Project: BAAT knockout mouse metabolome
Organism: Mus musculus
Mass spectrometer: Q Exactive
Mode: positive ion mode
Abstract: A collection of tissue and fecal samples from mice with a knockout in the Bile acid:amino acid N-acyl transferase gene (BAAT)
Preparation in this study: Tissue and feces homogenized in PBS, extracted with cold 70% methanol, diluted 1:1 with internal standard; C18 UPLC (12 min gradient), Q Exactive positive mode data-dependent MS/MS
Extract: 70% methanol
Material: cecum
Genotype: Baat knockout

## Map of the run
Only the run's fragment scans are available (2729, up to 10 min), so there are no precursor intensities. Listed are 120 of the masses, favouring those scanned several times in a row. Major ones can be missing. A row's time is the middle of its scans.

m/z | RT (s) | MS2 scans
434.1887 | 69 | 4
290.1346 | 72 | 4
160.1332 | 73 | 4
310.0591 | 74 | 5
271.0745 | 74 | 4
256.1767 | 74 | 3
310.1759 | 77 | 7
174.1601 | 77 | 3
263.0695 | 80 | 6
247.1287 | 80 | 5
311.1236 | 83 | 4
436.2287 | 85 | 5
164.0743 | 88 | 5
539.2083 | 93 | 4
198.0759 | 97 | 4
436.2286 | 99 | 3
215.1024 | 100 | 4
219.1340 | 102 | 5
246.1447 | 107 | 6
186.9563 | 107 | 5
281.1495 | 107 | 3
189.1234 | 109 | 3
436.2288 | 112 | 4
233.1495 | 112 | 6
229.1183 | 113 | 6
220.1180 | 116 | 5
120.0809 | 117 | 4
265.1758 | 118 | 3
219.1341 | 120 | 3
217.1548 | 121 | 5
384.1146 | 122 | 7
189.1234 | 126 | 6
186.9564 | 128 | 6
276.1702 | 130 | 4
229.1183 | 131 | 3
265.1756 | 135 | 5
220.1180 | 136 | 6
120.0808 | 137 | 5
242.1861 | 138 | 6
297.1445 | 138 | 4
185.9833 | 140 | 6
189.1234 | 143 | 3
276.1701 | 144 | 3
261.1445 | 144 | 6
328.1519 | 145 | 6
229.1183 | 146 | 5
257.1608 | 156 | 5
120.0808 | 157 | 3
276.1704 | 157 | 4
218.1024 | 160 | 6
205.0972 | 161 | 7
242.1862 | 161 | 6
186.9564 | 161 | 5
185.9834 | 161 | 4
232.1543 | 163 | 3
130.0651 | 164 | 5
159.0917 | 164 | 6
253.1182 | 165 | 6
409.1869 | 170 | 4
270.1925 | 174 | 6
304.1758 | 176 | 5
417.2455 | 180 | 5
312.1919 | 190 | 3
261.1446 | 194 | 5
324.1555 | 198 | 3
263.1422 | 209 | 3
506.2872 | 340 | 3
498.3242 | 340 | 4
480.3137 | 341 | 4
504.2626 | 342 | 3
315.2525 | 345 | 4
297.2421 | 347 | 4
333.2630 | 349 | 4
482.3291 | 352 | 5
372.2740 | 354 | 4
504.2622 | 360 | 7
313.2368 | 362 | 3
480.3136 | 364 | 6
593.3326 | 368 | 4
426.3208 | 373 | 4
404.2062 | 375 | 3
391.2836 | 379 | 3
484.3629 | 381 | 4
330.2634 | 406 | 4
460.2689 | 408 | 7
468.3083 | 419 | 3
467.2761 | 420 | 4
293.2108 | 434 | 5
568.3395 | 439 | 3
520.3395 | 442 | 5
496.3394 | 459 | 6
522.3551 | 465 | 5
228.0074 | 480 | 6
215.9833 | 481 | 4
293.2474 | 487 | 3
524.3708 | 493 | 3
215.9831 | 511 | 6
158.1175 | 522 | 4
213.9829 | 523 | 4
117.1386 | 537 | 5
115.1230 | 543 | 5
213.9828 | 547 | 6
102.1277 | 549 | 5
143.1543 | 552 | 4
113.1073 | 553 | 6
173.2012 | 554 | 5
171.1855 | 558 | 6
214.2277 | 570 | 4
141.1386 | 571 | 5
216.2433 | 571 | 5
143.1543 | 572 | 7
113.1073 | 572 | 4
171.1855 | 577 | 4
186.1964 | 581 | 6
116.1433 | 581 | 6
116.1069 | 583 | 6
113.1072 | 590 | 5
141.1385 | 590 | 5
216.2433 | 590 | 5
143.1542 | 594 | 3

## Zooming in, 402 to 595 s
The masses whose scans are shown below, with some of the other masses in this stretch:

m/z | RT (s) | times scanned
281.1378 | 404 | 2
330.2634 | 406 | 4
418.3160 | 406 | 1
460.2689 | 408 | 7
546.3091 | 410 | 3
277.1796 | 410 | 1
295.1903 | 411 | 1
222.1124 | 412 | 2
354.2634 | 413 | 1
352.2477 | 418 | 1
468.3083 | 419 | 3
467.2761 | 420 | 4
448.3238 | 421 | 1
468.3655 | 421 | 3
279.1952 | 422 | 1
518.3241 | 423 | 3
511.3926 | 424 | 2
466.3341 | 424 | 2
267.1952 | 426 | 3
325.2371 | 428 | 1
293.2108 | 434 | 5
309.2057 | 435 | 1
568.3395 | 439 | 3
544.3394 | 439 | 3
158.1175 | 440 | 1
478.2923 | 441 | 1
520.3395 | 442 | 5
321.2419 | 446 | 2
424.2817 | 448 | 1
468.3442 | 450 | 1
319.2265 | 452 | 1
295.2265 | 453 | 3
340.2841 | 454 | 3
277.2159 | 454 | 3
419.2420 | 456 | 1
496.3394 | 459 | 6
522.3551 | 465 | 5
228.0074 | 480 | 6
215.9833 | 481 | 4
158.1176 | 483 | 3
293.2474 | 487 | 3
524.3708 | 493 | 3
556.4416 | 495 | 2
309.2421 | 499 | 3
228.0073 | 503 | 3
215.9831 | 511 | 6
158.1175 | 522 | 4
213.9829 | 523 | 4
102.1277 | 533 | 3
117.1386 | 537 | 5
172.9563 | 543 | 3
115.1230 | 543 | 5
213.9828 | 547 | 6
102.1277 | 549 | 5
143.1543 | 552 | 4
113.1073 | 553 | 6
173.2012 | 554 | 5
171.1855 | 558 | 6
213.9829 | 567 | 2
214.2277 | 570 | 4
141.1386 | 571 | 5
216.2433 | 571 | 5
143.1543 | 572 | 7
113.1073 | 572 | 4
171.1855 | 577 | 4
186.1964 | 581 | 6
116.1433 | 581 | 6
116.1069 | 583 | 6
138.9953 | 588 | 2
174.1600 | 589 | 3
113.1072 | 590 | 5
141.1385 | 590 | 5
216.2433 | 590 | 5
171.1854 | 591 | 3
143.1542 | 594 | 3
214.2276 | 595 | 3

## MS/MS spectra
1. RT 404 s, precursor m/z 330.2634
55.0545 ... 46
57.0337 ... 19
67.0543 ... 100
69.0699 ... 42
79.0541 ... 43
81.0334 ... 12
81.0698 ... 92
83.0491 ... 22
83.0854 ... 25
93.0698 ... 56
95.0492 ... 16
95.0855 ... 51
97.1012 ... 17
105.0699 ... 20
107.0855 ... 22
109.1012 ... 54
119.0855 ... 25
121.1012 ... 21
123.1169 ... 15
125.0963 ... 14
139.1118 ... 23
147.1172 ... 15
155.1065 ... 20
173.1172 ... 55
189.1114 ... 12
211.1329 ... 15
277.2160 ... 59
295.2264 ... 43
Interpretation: Ion formula C18H36NO4+; adduct and structure open.
Annotated peaks: 55.0545: C4H7+; 57.0337: C3H5O+; 67.0543: C5H7+; 69.0699: C5H9+; 79.0541: C6H7+; 81.0334: C5H5O+; 81.0698: C6H9+; 83.0491: C5H7O+; 83.0854: C6H11+; 93.0698: C7H9+; 95.0492: C6H7O+; 95.0855: C7H11+; 97.1012: C7H13+; 105.0699: C8H9+; 107.0855: C8H11+; 109.1012: C8H13+; 119.0855: C9H11+; 121.1012: C9H13+; 123.1169: C9H15+; 125.0963: C8H13O+; 139.1118: C9H15O+; 147.1172: C11H15+; 155.1065: C9H15O2+; 173.1172: C9H17O3+; 189.1114: C9H17O4+; 277.2160: C18H29O2+ (loss of 2 H2O + NH3); 295.2264: C18H31O3+ (loss of H2O + NH3)

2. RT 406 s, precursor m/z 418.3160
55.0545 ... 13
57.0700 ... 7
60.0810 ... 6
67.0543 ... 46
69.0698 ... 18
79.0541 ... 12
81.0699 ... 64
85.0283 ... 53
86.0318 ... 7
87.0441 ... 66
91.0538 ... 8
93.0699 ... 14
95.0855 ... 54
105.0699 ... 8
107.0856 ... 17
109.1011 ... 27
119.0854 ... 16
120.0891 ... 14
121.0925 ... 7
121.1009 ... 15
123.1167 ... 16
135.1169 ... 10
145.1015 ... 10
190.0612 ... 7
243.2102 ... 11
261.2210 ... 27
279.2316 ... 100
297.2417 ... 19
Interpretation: [M+H]+ of CAR 15:0;O2, C22H43NO6 (rule-based lipid annotation). Only the carbons, unsaturation and extra oxygens of the chain are known.
Annotated peaks: 55.0545: C4H7+; 57.0700: C4H9+; 60.0810: C3H10N+; 67.0543: C5H7+; 69.0698: C5H9+; 79.0541: C6H7+; 81.0699: C6H9+; 85.0283: C4H5O2+; 87.0441: C4H7O2+; 91.0538: C7H7+; 93.0699: C7H9+; 95.0855: C7H11+; 105.0699: C8H9+; 107.0856: C8H11+; 109.1011: C8H13+; 119.0854: C9H11+; 121.1009: C9H13+; 123.1167: C9H15+; 135.1169: C10H15+; 145.1015: C11H13+; 297.2417: C18H33O3+

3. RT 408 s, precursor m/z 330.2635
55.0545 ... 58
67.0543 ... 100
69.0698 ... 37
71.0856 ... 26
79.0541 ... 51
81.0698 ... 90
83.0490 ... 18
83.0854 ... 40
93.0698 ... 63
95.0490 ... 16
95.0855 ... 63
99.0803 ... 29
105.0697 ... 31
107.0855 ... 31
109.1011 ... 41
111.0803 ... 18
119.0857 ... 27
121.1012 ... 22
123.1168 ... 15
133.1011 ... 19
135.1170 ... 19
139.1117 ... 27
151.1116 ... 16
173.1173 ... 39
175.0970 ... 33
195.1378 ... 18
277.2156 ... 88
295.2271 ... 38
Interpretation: C18H36NO4+; most likely C18H32O4 as [M+NH4]+. No structure assigned.
Annotated peaks: 55.0545: C4H7+; 67.0543: C5H7+; 69.0698: C5H9+; 71.0856: C5H11+; 79.0541: C6H7+; 81.0698: C6H9+; 83.0490: C5H7O+; 83.0854: C6H11+; 93.0698: C7H9+; 95.0490: C6H7O+; 95.0855: C7H11+; 99.0803: C6H11O+; 105.0697: C8H9+; 107.0855: C8H11+; 109.1011: C8H13+; 111.0803: C7H11O+; 119.0857: C9H11+; 121.1012: C9H13+; 123.1168: C9H15+; 133.1011: C10H13+; 135.1170: C10H15+; 139.1117: C9H15O+; 151.1116: C10H15O+; 173.1173: C9H17O3+; 175.0970: C8H15O4+; 277.2156: C18H29O2+ (loss of 2 H2O + NH3); 295.2271: C18H31O3+ (loss of H2O + NH3)

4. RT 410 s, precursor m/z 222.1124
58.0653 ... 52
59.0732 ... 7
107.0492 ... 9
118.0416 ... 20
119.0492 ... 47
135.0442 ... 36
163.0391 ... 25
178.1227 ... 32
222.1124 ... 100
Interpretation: Ion formula C12H16NO3+; adduct and structure open.
Annotated peaks: 58.0653: C3H8N+; 107.0492: C7H7O+; 118.0416: C8H6O+•; 119.0492: C8H7O+; 135.0442: C8H7O2+ (loss of C4H9NO); 163.0391: C9H7O3+ (loss of C3H9N); 178.1227: C11H16NO+ (loss of CO2); 222.1124: C12H16NO3+ precursor

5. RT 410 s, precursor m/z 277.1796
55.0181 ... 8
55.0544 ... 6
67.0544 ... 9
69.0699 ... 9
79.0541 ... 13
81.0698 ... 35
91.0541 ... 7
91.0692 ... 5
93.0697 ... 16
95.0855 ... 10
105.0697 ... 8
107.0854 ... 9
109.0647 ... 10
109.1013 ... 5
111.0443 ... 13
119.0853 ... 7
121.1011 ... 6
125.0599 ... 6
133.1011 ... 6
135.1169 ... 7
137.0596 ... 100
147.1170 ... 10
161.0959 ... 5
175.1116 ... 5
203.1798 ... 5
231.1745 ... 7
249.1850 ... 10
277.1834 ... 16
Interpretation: Ion formula C17H25O3+; adduct and structure open.
Annotated peaks: 55.0181: C3H3O+; 55.0544: C4H7+; 67.0544: C5H7+; 69.0699: C5H9+; 79.0541: C6H7+; 81.0698: C6H9+; 91.0541: C7H7+; 93.0697: C7H9+; 95.0855: C7H11+; 105.0697: C8H9+; 107.0854: C8H11+; 109.0647: C7H9O+; 109.1013: C8H13+; 111.0443: C6H7O2+; 119.0853: C9H11+; 121.1011: C9H13+; 125.0599: C7H9O2+; 133.1011: C10H13+; 135.1169: C10H15+; 137.0596: C8H9O2+; 147.1170: C11H15+; 161.0959: C11H13O+; 175.1116: C12H15O+; 203.1798: C15H23+ (loss of C2H2O3); 231.1745: C16H23O+ (loss of CH2O2); 249.1850: C16H25O2+ (loss of CO)

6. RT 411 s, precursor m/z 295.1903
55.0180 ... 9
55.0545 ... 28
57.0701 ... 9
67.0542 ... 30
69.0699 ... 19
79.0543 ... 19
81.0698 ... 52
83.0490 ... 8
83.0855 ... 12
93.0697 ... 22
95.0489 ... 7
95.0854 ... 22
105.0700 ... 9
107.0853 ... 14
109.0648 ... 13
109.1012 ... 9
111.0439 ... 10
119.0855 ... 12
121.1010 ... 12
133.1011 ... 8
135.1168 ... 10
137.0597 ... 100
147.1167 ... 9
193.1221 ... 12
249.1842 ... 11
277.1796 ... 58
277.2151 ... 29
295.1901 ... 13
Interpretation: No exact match. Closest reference: FA 18:2;O3 ([M+H-2H2O]+ 293.2111), shifted by +1.9793 (+O -CH2). Ion formula C17H27O4+. Treat the relationship as a lead only.
Annotated peaks: 55.0180: C3H3O+; 55.0545: C4H7+; 67.0542: C5H7+; 69.0699: C5H9+; 79.0543: C6H7+; 81.0698: C6H9+; 83.0490: C5H7O+; 83.0855: C6H11+; 93.0697: C7H9+; 95.0489: C6H7O+; 95.0854: C7H11+; 105.0700: C8H9+; 107.0853: C8H11+; 109.0648: C7H9O+; 109.1012: C8H13+; 111.0439: C6H7O2+; 119.0855: C9H11+; 121.1010: C9H13+; 133.1011: C10H13+; 135.1168: C10H15+; 137.0597: C8H9O2+; 147.1167: C11H15+; 249.1842: C16H25O2+ (loss of CH2O2); 277.1796: C17H25O3+ (loss of H2O); 295.1901: C17H27O4+ precursor

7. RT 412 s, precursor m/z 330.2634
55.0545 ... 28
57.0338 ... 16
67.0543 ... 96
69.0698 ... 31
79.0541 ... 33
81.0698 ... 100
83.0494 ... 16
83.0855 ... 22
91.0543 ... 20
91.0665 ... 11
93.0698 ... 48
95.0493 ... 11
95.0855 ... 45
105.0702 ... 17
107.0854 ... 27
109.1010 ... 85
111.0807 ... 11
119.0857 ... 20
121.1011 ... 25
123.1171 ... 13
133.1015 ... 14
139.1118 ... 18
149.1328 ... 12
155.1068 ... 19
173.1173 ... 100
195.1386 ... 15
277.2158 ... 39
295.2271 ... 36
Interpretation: Ion formula C18H36NO4+; adduct and structure open.
Annotated peaks: 55.0545: C4H7+; 57.0338: C3H5O+; 67.0543: C5H7+; 69.0698: C5H9+; 79.0541: C6H7+; 81.0698: C6H9+; 83.0494: C5H7O+; 83.0855: C6H11+; 91.0543: C7H7+; 93.0698: C7H9+; 95.0493: C6H7O+; 95.0855: C7H11+; 105.0702: C8H9+; 107.0854: C8H11+; 109.1010: C8H13+; 111.0807: C7H11O+; 119.0857: C9H11+; 121.1011: C9H13+; 123.1171: C9H15+; 133.1015: C10H13+; 139.1118: C9H15O+; 149.1328: C11H17+; 155.1068: C9H15O2+; 173.1173: C9H17O3+; 277.2158: C18H29O2+ (loss of 2 H2O + NH3); 295.2271: C18H31O3+ (loss of H2O + NH3)

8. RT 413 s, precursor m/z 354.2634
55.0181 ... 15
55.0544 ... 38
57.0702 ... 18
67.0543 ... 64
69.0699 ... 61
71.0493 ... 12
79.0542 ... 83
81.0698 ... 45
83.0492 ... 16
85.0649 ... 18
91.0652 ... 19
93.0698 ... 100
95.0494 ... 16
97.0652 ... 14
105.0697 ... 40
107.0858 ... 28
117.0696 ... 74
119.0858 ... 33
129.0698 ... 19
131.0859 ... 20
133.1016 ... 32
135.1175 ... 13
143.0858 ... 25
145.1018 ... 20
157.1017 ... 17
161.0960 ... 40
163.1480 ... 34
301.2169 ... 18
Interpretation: Ion formula C20H36NO4+; adduct and structure open.
Annotated peaks: 55.0181: C3H3O+; 55.0544: C4H7+; 57.0702: C4H9+; 67.0543: C5H7+; 69.0699: C5H9+; 71.0493: C4H7O+; 79.0542: C6H7+; 81.0698: C6H9+; 83.0492: C5H7O+; 85.0649: C5H9O+; 93.0698: C7H9+; 95.0494: C6H7O+; 97.0652: C6H9O+; 105.0697: C8H9+; 107.0858: C8H11+; 117.0696: C9H9+; 119.0858: C9H11+; 129.0698: C10H9+; 131.0859: C10H11+; 133.1016: C10H13+; 135.1175: C10H15+; 143.0858: C11H11+; 145.1018: C11H13+; 157.1017: C12H13+; 161.0960: C11H13O+; 163.1480: C12H19+; 301.2169: C20H29O2+ (loss of 2 H2O + NH3)

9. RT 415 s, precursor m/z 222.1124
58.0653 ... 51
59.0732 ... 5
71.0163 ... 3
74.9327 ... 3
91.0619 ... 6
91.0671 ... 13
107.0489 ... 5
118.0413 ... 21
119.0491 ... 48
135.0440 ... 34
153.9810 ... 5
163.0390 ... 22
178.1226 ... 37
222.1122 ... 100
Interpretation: Ion formula C12H16NO3+; adduct and structure open.
Annotated peaks: 58.0653: C3H8N+; 107.0489: C7H7O+; 118.0413: C8H6O+•; 119.0491: C8H7O+; 135.0440: C8H7O2+ (loss of C4H9NO); 163.0390: C9H7O3+ (loss of C3H9N); 178.1226: C11H16NO+ (loss of CO2); 222.1122: C12H16NO3+ precursor

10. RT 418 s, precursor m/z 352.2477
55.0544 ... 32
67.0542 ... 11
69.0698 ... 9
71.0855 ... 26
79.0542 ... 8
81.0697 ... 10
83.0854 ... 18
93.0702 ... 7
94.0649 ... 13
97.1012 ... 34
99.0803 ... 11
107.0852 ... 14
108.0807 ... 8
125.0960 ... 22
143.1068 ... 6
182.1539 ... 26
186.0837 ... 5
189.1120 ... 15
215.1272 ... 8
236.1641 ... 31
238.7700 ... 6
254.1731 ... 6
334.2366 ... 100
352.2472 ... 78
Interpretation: Ion formula C20H34NO4+; adduct and structure open.
Annotated peaks: 55.0544: C4H7+; 67.0542: C5H7+; 69.0698: C5H9+; 71.0855: C5H11+; 79.0542: C6H7+; 81.0697: C6H9+; 83.0854: C6H11+; 93.0702: C7H9+; 94.0649: C6H8N+; 97.1012: C7H13+; 99.0803: C6H11O+; 107.0852: C8H11+; 108.0807: C7H10N+; 125.0960: C8H13O+; 143.1068: C8H15O2+; 182.1539: C11H20NO+; 189.1120: C9H17O4+; 215.1272: C11H19O4+; 236.1641: C14H22NO2+; 334.2366: C20H32NO3+ (loss of H2O); 352.2472: C20H34NO4+ precursor

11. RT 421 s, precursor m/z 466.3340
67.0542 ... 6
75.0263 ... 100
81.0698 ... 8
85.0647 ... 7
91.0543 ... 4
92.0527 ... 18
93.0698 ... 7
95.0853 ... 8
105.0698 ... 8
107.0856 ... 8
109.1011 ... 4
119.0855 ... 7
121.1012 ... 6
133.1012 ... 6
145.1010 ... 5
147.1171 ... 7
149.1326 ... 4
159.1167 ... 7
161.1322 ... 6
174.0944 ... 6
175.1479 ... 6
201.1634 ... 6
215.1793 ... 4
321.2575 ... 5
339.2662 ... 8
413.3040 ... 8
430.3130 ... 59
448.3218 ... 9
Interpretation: C27H48NO3S+; most likely C27H47NO3S as [M+H]+. No structure assigned. Likely class: Steroids and steroid derivatives.
Annotated peaks: 67.0542: C5H7+; 75.0263: C3H7S+; 81.0698: C6H9+; 85.0647: C5H9O+; 91.0543: C7H7+; 92.0527: C3H10NS+; 93.0698: C7H9+; 95.0853: C7H11+; 105.0698: C8H9+; 107.0856: C8H11+; 109.1011: C8H13+; 119.0855: C9H11+; 121.1012: C9H13+; 133.1012: C10H13+; 145.1010: C11H13+; 147.1171: C11H15+; 149.1326: C11H17+; 159.1167: C12H15+; 161.1322: C12H17+; 174.0944: C8H16NOS+; 175.1479: C13H19+; 201.1634: C15H21+; 215.1793: C16H23+; 321.2575: C24H33+; 430.3130: C27H44NOS+ (loss of 2 H2O)
Candidates for C27H47NO3S [M+H]+, with the chance of each: CSCCNC(=O)CCC(C)C1CCC2C3CCC4CC(O)CCC4(C)C3CC(O)C12C 0.16; CSCCNC(=O)CCC(C)C1CCC2C3C(O)CC4CC(O)CCC4(C)C3CCC12C 0.11; CSCCNC(=O)CCC(C)C1CCC2C3CC(O)C4CC(O)CCC4(C)C3CCC12C (in silico) 0.03; not listed 0.70

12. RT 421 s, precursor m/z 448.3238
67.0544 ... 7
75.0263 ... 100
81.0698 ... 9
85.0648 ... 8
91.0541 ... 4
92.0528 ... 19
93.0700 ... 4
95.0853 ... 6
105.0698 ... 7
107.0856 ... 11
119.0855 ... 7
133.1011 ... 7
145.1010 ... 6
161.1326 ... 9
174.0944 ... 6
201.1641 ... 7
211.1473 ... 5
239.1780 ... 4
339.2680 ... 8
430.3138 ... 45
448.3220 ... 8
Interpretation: Elutes with scan 11, and the two masses fit one molecule, C27H47NO3S, as [M+H]+ there and [M+H-H2O]+ here. The ion is then C27H46NO2S+.
Annotated peaks: 67.0544: C5H7+; 75.0263: C3H7S+; 81.0698: C6H9+; 85.0648: C5H9O+; 91.0541: C7H7+; 92.0528: C3H10NS+; 93.0700: C7H9+; 95.0853: C7H11+; 105.0698: C8H9+; 107.0856: C8H11+; 119.0855: C9H11+; 133.1011: C10H13+; 145.1010: C11H13+; 161.1326: C12H17+; 174.0944: C8H16NOS+; 201.1641: C15H21+; 211.1473: C16H19+; 339.2680: C24H35O+; 430.3138: C27H44NOS+ (loss of H2O); 448.3220: C27H46NO2S+ precursor

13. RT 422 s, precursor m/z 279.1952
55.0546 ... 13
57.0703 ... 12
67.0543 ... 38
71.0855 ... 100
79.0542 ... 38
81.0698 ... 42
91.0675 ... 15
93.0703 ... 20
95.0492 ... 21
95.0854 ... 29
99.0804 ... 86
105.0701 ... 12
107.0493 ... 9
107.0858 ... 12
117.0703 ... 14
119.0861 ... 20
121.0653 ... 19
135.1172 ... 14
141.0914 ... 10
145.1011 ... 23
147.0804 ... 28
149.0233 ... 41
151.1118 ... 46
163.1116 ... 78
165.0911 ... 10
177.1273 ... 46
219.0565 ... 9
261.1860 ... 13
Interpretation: Ion formula C17H27O3+; adduct and structure open.
Annotated peaks: 55.0546: C4H7+; 57.0703: C4H9+; 67.0543: C5H7+; 71.0855: C5H11+; 79.0542: C6H7+; 81.0698: C6H9+; 93.0703: C7H9+; 95.0492: C6H7O+; 95.0854: C7H11+; 99.0804: C6H11O+; 105.0701: C8H9+; 107.0493: C7H7O+; 107.0858: C8H11+; 117.0703: C9H9+; 119.0861: C9H11+; 121.0653: C8H9O+; 135.1172: C10H15+; 141.0914: C8H13O2+; 145.1011: C11H13+; 147.0804: C10H11O+; 151.1118: C10H15O+; 163.1116: C11H15O+; 165.0911: C10H13O2+; 177.1273: C12H17O+

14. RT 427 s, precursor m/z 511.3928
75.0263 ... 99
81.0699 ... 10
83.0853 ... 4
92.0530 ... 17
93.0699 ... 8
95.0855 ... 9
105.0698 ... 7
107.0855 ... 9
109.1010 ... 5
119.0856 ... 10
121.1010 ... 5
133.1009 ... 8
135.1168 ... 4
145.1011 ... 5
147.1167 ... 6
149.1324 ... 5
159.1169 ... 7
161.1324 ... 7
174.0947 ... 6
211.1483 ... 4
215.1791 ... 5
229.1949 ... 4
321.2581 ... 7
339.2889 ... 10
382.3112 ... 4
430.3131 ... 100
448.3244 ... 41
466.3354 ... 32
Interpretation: Best ion formula, uncertain: C29H55N2O3S+.
Annotated peaks: 75.0263: C3H7S+; 81.0699: C6H9+; 83.0853: C6H11+; 92.0530: C3H10NS+; 93.0699: C7H9+; 95.0855: C7H11+; 105.0698: C8H9+; 107.0855: C8H11+; 109.1010: C8H13+; 119.0856: C9H11+; 121.1010: C9H13+; 133.1009: C10H13+; 135.1168: C10H15+; 145.1011: C11H13+; 147.1167: C11H15+; 149.1324: C11H17+; 159.1169: C12H15+; 161.1324: C12H17+; 174.0947: C8H16NOS+; 211.1483: C16H19+; 215.1791: C16H23+; 229.1949: C17H25+; 321.2581: C16H37N2O2S+; 339.2889: C21H39O3+; 382.3112: C26H40NO+; 430.3131: C27H44NOS+; 448.3244: C27H46NO2S+; 466.3354: C27H48NO3S+ (loss of C2H7N)

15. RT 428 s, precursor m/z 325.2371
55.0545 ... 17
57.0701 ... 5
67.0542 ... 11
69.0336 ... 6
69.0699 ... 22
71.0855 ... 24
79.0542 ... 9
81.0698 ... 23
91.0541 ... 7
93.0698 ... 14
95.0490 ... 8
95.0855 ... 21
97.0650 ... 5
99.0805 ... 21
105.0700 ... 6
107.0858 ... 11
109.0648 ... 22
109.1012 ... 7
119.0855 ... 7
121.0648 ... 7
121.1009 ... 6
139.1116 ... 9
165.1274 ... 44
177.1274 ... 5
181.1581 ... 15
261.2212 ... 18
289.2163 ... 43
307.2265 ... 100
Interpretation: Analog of FA 18:2;O; mass difference +27.9949, +CO. So [M+H]+ of C19H32O4. The scaffold is a hypothesis.
Annotated peaks: 55.0545: C4H7+; 57.0701: C4H9+; 67.0542: C5H7+; 69.0699: C5H9+; 71.0855: C5H11+; 79.0542: C6H7+; 81.0698: C6H9+; 91.0541: C7H7+; 93.0698: C7H9+; 95.0490: C6H7O+; 95.0855: C7H11+; 97.0650: C6H9O+; 99.0805: C6H11O+; 105.0700: C8H9+; 107.0858: C8H11+; 109.0648: C7H9O+; 109.1012: C8H13+; 119.0855: C9H11+; 121.0648: C8H9O+; 121.1009: C9H13+; 165.1274: C11H17O+; 177.1274: C12H17O+; 181.1581: C12H21O+; 261.2212: C18H29O+ (loss of CH2O2 + H2O); 289.2163: C19H29O2+ (loss of 2 H2O); 307.2265: C19H31O3+ (loss of H2O)

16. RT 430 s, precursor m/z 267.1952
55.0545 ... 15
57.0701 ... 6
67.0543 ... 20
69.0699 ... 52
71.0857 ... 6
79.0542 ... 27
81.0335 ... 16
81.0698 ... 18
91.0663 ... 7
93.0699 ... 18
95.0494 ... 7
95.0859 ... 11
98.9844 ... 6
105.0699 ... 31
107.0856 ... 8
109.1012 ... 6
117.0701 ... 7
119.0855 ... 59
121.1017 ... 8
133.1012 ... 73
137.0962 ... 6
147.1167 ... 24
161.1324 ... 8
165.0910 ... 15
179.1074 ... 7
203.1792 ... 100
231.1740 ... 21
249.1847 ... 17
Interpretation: Ion formula C16H27O3+; adduct and structure open.
Annotated peaks: 55.0545: C4H7+; 57.0701: C4H9+; 67.0543: C5H7+; 69.0699: C5H9+; 71.0857: C5H11+; 79.0542: C6H7+; 81.0335: C5H5O+; 81.0698: C6H9+; 93.0699: C7H9+; 95.0494: C6H7O+; 95.0859: C7H11+; 105.0699: C8H9+; 107.0856: C8H11+; 109.1012: C8H13+; 117.0701: C9H9+; 119.0855: C9H11+; 121.1017: C9H13+; 133.1012: C10H13+; 137.0962: C9H13O+; 147.1167: C11H15+; 161.1324: C12H17+; 165.0910: C10H13O2+; 179.1074: C11H15O2+ (loss of C5H12O); 203.1792: C15H23+ (loss of CH2O2 + H2O); 231.1740: C16H23O+ (loss of 2 H2O); 249.1847: C16H25O2+ (loss of H2O)

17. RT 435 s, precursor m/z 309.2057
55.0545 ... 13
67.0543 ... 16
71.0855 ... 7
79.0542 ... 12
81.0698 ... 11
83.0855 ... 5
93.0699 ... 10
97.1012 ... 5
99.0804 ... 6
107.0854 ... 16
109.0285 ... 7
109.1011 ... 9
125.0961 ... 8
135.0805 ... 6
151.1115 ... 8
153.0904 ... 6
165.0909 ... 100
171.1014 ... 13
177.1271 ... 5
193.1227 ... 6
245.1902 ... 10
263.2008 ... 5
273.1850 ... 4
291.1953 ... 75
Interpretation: Level 3: related to FA 18:4;O, with +O (+15.9949 Da). Ion C18H29O4+, neutral C18H28O4. Treat the relationship as a lead only.
Annotated peaks: 55.0545: C4H7+; 67.0543: C5H7+; 79.0542: C6H7+; 81.0698: C6H9+; 83.0855: C6H11+; 93.0699: C7H9+; 97.1012: C7H13+; 99.0804: C6H11O+; 107.0854: C8H11+; 109.1011: C8H13+; 125.0961: C8H13O+; 135.0805: C9H11O+; 151.1115: C10H15O+; 153.0904: C9H13O2+; 165.0909: C10H13O2+; 171.1014: C9H15O3+; 177.1271: C12H17O+; 193.1227: C12H17O2+; 245.1902: C17H25O+ (loss of CH2O2 + H2O); 273.1850: C18H25O2+ (loss of 2 H2O); 291.1953: C18H27O3+ (loss of H2O)

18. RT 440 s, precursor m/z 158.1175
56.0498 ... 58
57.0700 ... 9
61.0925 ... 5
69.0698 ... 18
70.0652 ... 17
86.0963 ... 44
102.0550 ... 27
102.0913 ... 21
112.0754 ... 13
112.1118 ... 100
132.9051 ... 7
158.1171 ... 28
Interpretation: C8H16NO2+; most likely C8H15NO2 as [M+H]+. No structure assigned.
Annotated peaks: 56.0498: C3H6N+; 57.0700: C4H9+; 69.0698: C5H9+ (loss of C3H7NO2); 70.0652: C4H8N+ (loss of C4H8O2); 86.0963: C5H12N+ (loss of C3H4O2); 102.0550: C4H8NO2+ (loss of C4H8); 102.0913: C5H12NO+ (loss of C3H4O); 112.0754: C6H10NO+ (loss of C2H6O); 112.1118: C7H14N+ (loss of CH2O2); 158.1171: C8H16NO2+ precursor
Candidates for C8H15NO2 [M+H]+, with the chance of each: 2-(ethenylamino)-4-methylpentanoic acid, C=CNC(CC(C)C)C(=O)O 0.13; 2-methyl-4-(2-methylpropyl)-1,3-oxazolidin-5-one, CC(C)CC1NC(C)OC1=O 0.04; not listed 0.83

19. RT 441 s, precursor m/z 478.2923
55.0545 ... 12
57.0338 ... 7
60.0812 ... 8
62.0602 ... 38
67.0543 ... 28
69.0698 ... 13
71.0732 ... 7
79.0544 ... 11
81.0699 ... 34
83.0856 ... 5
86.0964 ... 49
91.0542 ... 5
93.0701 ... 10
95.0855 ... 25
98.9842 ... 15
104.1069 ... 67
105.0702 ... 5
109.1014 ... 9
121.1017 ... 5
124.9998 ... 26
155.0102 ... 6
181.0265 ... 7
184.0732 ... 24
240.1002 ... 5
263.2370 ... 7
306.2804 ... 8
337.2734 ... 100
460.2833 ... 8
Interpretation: Ion formula C23H45NO7P+; adduct and structure open.
Annotated peaks: 55.0545: C4H7+; 57.0338: C3H5O+; 60.0812: C3H10N+; 62.0602: C2H8NO+; 67.0543: C5H7+; 69.0698: C5H9+; 79.0544: C6H7+; 81.0699: C6H9+; 83.0856: C6H11+; 86.0964: C5H12N+; 91.0542: C7H7+; 93.0701: C7H9+; 95.0855: C7H11+; 98.9842: H4O4P+; 104.1069: C5H14NO+; 105.0702: C8H9+; 109.1014: C8H13+; 121.1017: C9H13+; 124.9998: C2H6O4P+; 155.0102: C3H8O5P+; 181.0265: C5H10O5P+; 184.0732: C5H15NO4P+; 240.1002: C8H19NO5P+; 263.2370: C18H31O+; 337.2734: C21H37O3+; 460.2833: C23H43NO6P+ (loss of H2O)

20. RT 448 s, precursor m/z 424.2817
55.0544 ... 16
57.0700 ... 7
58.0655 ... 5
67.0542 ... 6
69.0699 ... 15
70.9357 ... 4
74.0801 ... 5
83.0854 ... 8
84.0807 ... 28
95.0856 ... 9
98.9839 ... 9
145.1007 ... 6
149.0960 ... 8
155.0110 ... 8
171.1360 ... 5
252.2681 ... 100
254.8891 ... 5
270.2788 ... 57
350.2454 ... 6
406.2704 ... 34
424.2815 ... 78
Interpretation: Level 3: related to LPE O-16:1, with -CH2 (-14.0157 Da). Likely C20H42NO6P, observed as [M+H]+. Reads as one CH2 fewer (demethylated form or lower homolog). Treat the relationship as a lead only.
Annotated peaks: 67.0542: C5H7+; 69.0699: C5H9+; 83.0854: C6H11+; 84.0807: C5H10N+; 95.0856: C7H11+; 98.9839: H4O4P+; 155.0110: C3H8O5P+; 252.2681: C17H34N+; 270.2788: C17H36NO+; 350.2454: C17H37NO4P+ (loss of C3H6O2); 406.2704: C20H41NO5P+ (loss of H2O); 424.2815: C20H43NO6P+ precursor

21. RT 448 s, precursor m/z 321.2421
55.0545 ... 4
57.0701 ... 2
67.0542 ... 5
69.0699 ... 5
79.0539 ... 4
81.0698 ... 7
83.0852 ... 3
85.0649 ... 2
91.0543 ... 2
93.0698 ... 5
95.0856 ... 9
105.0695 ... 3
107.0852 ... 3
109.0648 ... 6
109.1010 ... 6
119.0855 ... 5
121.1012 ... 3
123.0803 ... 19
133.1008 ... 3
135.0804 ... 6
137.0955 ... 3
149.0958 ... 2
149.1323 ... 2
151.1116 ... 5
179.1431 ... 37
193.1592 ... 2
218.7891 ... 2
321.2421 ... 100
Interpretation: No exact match. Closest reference: FA 18:3;O ([M+H-H2O]+ 277.2162), shifted by +44.0262 (+C2H4O). That gives C20H33O3+. The formula is firmer than the structure.
Annotated peaks: 55.0545: C4H7+; 57.0701: C4H9+; 67.0542: C5H7+; 69.0699: C5H9+; 79.0539: C6H7+; 81.0698: C6H9+; 83.0852: C6H11+; 91.0543: C7H7+; 93.0698: C7H9+; 95.0856: C7H11+; 105.0695: C8H9+; 107.0852: C8H11+; 109.0648: C7H9O+; 109.1010: C8H13+; 119.0855: C9H11+; 121.1012: C9H13+; 123.0803: C8H11O+; 133.1008: C10H13+; 135.0804: C9H11O+; 137.0955: C9H13O+; 149.0958: C10H13O+; 149.1323: C11H17+; 151.1116: C10H15O+; 179.1431: C12H19O+; 193.1592: C13H21O+; 321.2421: C20H33O3+ precursor

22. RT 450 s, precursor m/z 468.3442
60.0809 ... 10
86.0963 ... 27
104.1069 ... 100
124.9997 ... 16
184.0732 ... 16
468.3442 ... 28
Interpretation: Ion formula C23H51NO6P+; adduct and structure open. Likely class: Glycerophospholipids. Possibly formed in the source.
Annotated peaks: 60.0809: C3H10N+; 86.0963: C5H12N+; 104.1069: C5H14NO+; 124.9997: C2H6O4P+; 184.0732: C5H15NO4P+; 468.3442: C23H51NO6P+ precursor

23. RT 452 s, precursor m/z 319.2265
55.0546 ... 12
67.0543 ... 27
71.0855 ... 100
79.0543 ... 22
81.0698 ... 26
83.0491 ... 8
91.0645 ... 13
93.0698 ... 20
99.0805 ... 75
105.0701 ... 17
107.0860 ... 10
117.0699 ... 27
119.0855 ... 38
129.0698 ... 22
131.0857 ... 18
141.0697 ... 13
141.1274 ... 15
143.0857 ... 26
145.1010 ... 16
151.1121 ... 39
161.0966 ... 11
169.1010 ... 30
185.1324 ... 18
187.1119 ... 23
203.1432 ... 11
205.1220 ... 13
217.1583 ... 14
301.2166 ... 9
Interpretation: Ion formula C20H31O3+; adduct and structure open.
Annotated peaks: 55.0546: C4H7+; 67.0543: C5H7+; 71.0855: C5H11+; 79.0543: C6H7+; 81.0698: C6H9+; 83.0491: C5H7O+; 93.0698: C7H9+; 99.0805: C6H11O+; 105.0701: C8H9+; 107.0860: C8H11+; 117.0699: C9H9+; 119.0855: C9H11+; 129.0698: C10H9+; 131.0857: C10H11+; 141.0697: C11H9+; 141.1274: C9H17O+; 143.0857: C11H11+; 145.1010: C11H13+; 151.1121: C10H15O+; 161.0966: C11H13O+; 169.1010: C13H13+; 185.1324: C14H17+; 187.1119: C13H15O+; 203.1432: C14H19O+; 205.1220: C13H17O2+; 217.1583: C15H21O+; 301.2166: C20H29O2+ (loss of H2O)

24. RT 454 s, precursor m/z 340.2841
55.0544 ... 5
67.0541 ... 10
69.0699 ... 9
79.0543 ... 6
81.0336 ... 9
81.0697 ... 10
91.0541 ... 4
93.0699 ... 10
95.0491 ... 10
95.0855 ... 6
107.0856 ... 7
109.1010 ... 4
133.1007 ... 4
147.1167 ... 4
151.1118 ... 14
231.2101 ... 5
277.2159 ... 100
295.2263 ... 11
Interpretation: Ion formula C20H38NO3+; adduct and structure open.
Annotated peaks: 55.0544: C4H7+; 67.0541: C5H7+; 69.0699: C5H9+; 79.0543: C6H7+; 81.0336: C5H5O+; 81.0697: C6H9+; 91.0541: C7H7+; 93.0699: C7H9+; 95.0491: C6H7O+; 95.0855: C7H11+; 107.0856: C8H11+; 109.1010: C8H13+; 133.1007: C10H13+; 147.1167: C11H15+; 151.1118: C10H15O+; 231.2101: C17H27+; 277.2159: C18H29O2+; 295.2263: C18H31O3+ (loss of C2H7N)

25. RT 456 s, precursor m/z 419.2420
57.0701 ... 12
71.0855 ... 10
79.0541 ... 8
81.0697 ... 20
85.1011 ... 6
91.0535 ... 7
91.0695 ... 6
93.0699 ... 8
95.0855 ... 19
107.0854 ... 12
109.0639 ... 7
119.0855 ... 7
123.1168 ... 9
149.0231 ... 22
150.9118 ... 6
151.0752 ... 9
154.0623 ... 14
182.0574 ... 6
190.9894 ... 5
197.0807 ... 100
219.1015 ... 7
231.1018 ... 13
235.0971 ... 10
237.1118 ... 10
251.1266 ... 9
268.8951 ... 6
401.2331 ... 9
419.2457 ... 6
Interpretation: Ion formula C24H35O6+; adduct and structure open.
Annotated peaks: 57.0701: C4H9+; 71.0855: C5H11+; 79.0541: C6H7+; 81.0697: C6H9+; 85.1011: C6H13+; 91.0535: C7H7+; 93.0699: C7H9+; 95.0855: C7H11+; 107.0854: C8H11+; 109.0639: C7H9O+; 119.0855: C9H11+; 123.1168: C9H15+; 149.0231: C8H5O3+; 151.0752: C9H11O2+; 154.0623: C8H10O3+•; 197.0807: C10H13O4+; 219.1015: C13H15O3+; 231.1018: C14H15O3+; 235.0971: C13H15O4+; 237.1118: C13H17O4+; 251.1266: C14H19O4+; 401.2331: C24H33O5+ (loss of H2O); 419.2457: C24H35O6+ precursor

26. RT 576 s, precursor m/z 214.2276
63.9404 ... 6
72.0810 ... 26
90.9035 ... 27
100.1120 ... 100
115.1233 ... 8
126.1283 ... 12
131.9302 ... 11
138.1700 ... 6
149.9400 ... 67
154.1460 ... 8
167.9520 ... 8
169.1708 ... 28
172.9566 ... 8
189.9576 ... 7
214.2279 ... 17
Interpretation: Best ion formula, uncertain: C12H28N3+.
Annotated peaks: 72.0810: C4H10N+; 100.1120: C6H14N+; 115.1233: C6H15N2+ (loss of C6H13N); 126.1283: C8H16N+ (loss of C4H12N2); 169.1708: C10H21N2+ (loss of C2H7N); 214.2279: C12H28N3+ precursor

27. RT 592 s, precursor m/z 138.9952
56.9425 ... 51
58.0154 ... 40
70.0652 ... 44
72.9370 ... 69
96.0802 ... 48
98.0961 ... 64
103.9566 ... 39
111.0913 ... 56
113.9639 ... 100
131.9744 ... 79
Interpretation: Reads as inorganic or metal-containing ion.

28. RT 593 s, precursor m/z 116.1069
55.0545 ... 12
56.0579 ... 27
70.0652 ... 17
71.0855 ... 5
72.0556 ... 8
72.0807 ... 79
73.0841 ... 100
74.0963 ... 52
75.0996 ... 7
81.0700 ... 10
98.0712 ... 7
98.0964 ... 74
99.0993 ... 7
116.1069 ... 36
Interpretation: Ion formula C6H14NO+; adduct and structure open.
Annotated peaks: 55.0545: C4H7+ (loss of C2H7NO); 70.0652: C4H8N+ (loss of C2H6O); 71.0855: C5H11+ (loss of CH3NO); 72.0807: C4H10N+ (loss of C2H4O); 74.0963: C4H12N+ (loss of C2H2O); 81.0700: C6H9+ (loss of H2O + NH3); 98.0964: C6H12N+ (loss of H2O); 116.1069: C6H14NO+ precursor

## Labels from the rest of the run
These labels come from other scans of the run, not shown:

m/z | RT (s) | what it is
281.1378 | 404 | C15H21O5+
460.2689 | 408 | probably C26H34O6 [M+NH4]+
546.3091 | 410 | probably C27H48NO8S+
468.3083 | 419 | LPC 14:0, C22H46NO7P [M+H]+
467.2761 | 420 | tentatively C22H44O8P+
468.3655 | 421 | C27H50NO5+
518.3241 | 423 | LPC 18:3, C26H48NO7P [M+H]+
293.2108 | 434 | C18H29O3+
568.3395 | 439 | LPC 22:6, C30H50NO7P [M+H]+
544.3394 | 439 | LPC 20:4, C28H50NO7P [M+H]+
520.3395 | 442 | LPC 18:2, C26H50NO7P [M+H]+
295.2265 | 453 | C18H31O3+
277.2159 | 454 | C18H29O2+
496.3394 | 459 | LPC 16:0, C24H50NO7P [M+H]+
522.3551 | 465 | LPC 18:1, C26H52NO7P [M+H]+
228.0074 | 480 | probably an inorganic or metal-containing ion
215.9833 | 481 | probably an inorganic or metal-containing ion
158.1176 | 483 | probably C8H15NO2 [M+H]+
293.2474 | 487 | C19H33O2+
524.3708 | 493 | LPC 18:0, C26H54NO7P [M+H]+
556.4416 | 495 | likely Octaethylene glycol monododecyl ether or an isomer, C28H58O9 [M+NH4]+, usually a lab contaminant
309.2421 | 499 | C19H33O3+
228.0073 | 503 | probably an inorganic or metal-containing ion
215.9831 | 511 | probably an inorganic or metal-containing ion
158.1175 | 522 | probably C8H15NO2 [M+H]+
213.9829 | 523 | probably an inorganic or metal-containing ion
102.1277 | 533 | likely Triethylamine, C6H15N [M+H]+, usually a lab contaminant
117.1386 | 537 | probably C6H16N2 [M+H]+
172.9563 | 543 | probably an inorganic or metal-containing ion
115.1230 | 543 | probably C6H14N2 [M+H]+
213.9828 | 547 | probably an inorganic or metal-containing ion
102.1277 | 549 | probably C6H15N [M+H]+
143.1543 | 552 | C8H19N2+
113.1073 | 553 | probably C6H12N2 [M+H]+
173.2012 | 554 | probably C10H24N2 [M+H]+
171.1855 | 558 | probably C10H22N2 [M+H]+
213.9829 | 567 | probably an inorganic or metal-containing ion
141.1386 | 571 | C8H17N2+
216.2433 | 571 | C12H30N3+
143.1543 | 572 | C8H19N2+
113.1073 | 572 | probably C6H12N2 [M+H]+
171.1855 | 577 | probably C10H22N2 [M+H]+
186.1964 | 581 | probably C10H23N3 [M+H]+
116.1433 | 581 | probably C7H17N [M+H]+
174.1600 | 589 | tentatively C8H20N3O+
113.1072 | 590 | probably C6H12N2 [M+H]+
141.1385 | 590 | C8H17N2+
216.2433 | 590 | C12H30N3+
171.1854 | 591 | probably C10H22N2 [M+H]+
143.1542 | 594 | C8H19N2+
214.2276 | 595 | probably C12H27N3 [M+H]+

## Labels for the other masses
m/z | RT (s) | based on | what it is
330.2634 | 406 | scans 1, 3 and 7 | probably C18H32O4 [M+NH4]+
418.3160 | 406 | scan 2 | CAR 15:0;O2, C22H43NO6 [M+H]+
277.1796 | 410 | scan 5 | C17H25O3+
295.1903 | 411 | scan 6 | C17H27O4+
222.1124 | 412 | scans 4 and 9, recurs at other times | C12H16NO3+ (perhaps background, or a peak's tail)
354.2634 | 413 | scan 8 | C20H36NO4+
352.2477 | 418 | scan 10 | C20H34NO4+
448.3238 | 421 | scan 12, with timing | probably [M+H-H2O]+ of the molecule that gives 466.3341 (C27H47NO3S)
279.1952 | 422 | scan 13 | C17H27O3+
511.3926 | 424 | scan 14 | tentatively C29H55N2O3S+
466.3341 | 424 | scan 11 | probably C27H47NO3S [M+H]+
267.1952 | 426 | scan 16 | C16H27O3+
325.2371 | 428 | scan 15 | probably C19H32O4 [M+H]+
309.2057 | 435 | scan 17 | C18H29O4+
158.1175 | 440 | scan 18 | probably C8H15NO2 [M+H]+
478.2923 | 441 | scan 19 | C23H45NO7P+
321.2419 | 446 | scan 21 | C20H33O3+
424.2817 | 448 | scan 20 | probably C20H42NO6P [M+H]+
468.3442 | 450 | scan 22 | C23H51NO6P+
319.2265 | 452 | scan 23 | C20H31O3+
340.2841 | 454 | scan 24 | C20H38NO3+
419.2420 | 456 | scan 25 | C24H35O6+
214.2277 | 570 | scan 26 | tentatively C12H28N3+
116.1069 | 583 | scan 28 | C6H14NO+
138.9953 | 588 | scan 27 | probably an inorganic or metal-containing ion

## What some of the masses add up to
- At 424 s, 2 masses probably come from one molecule, C27H47NO3S: 466.3341 [M+H]+ and 448.3238 [M+H-H2O]+.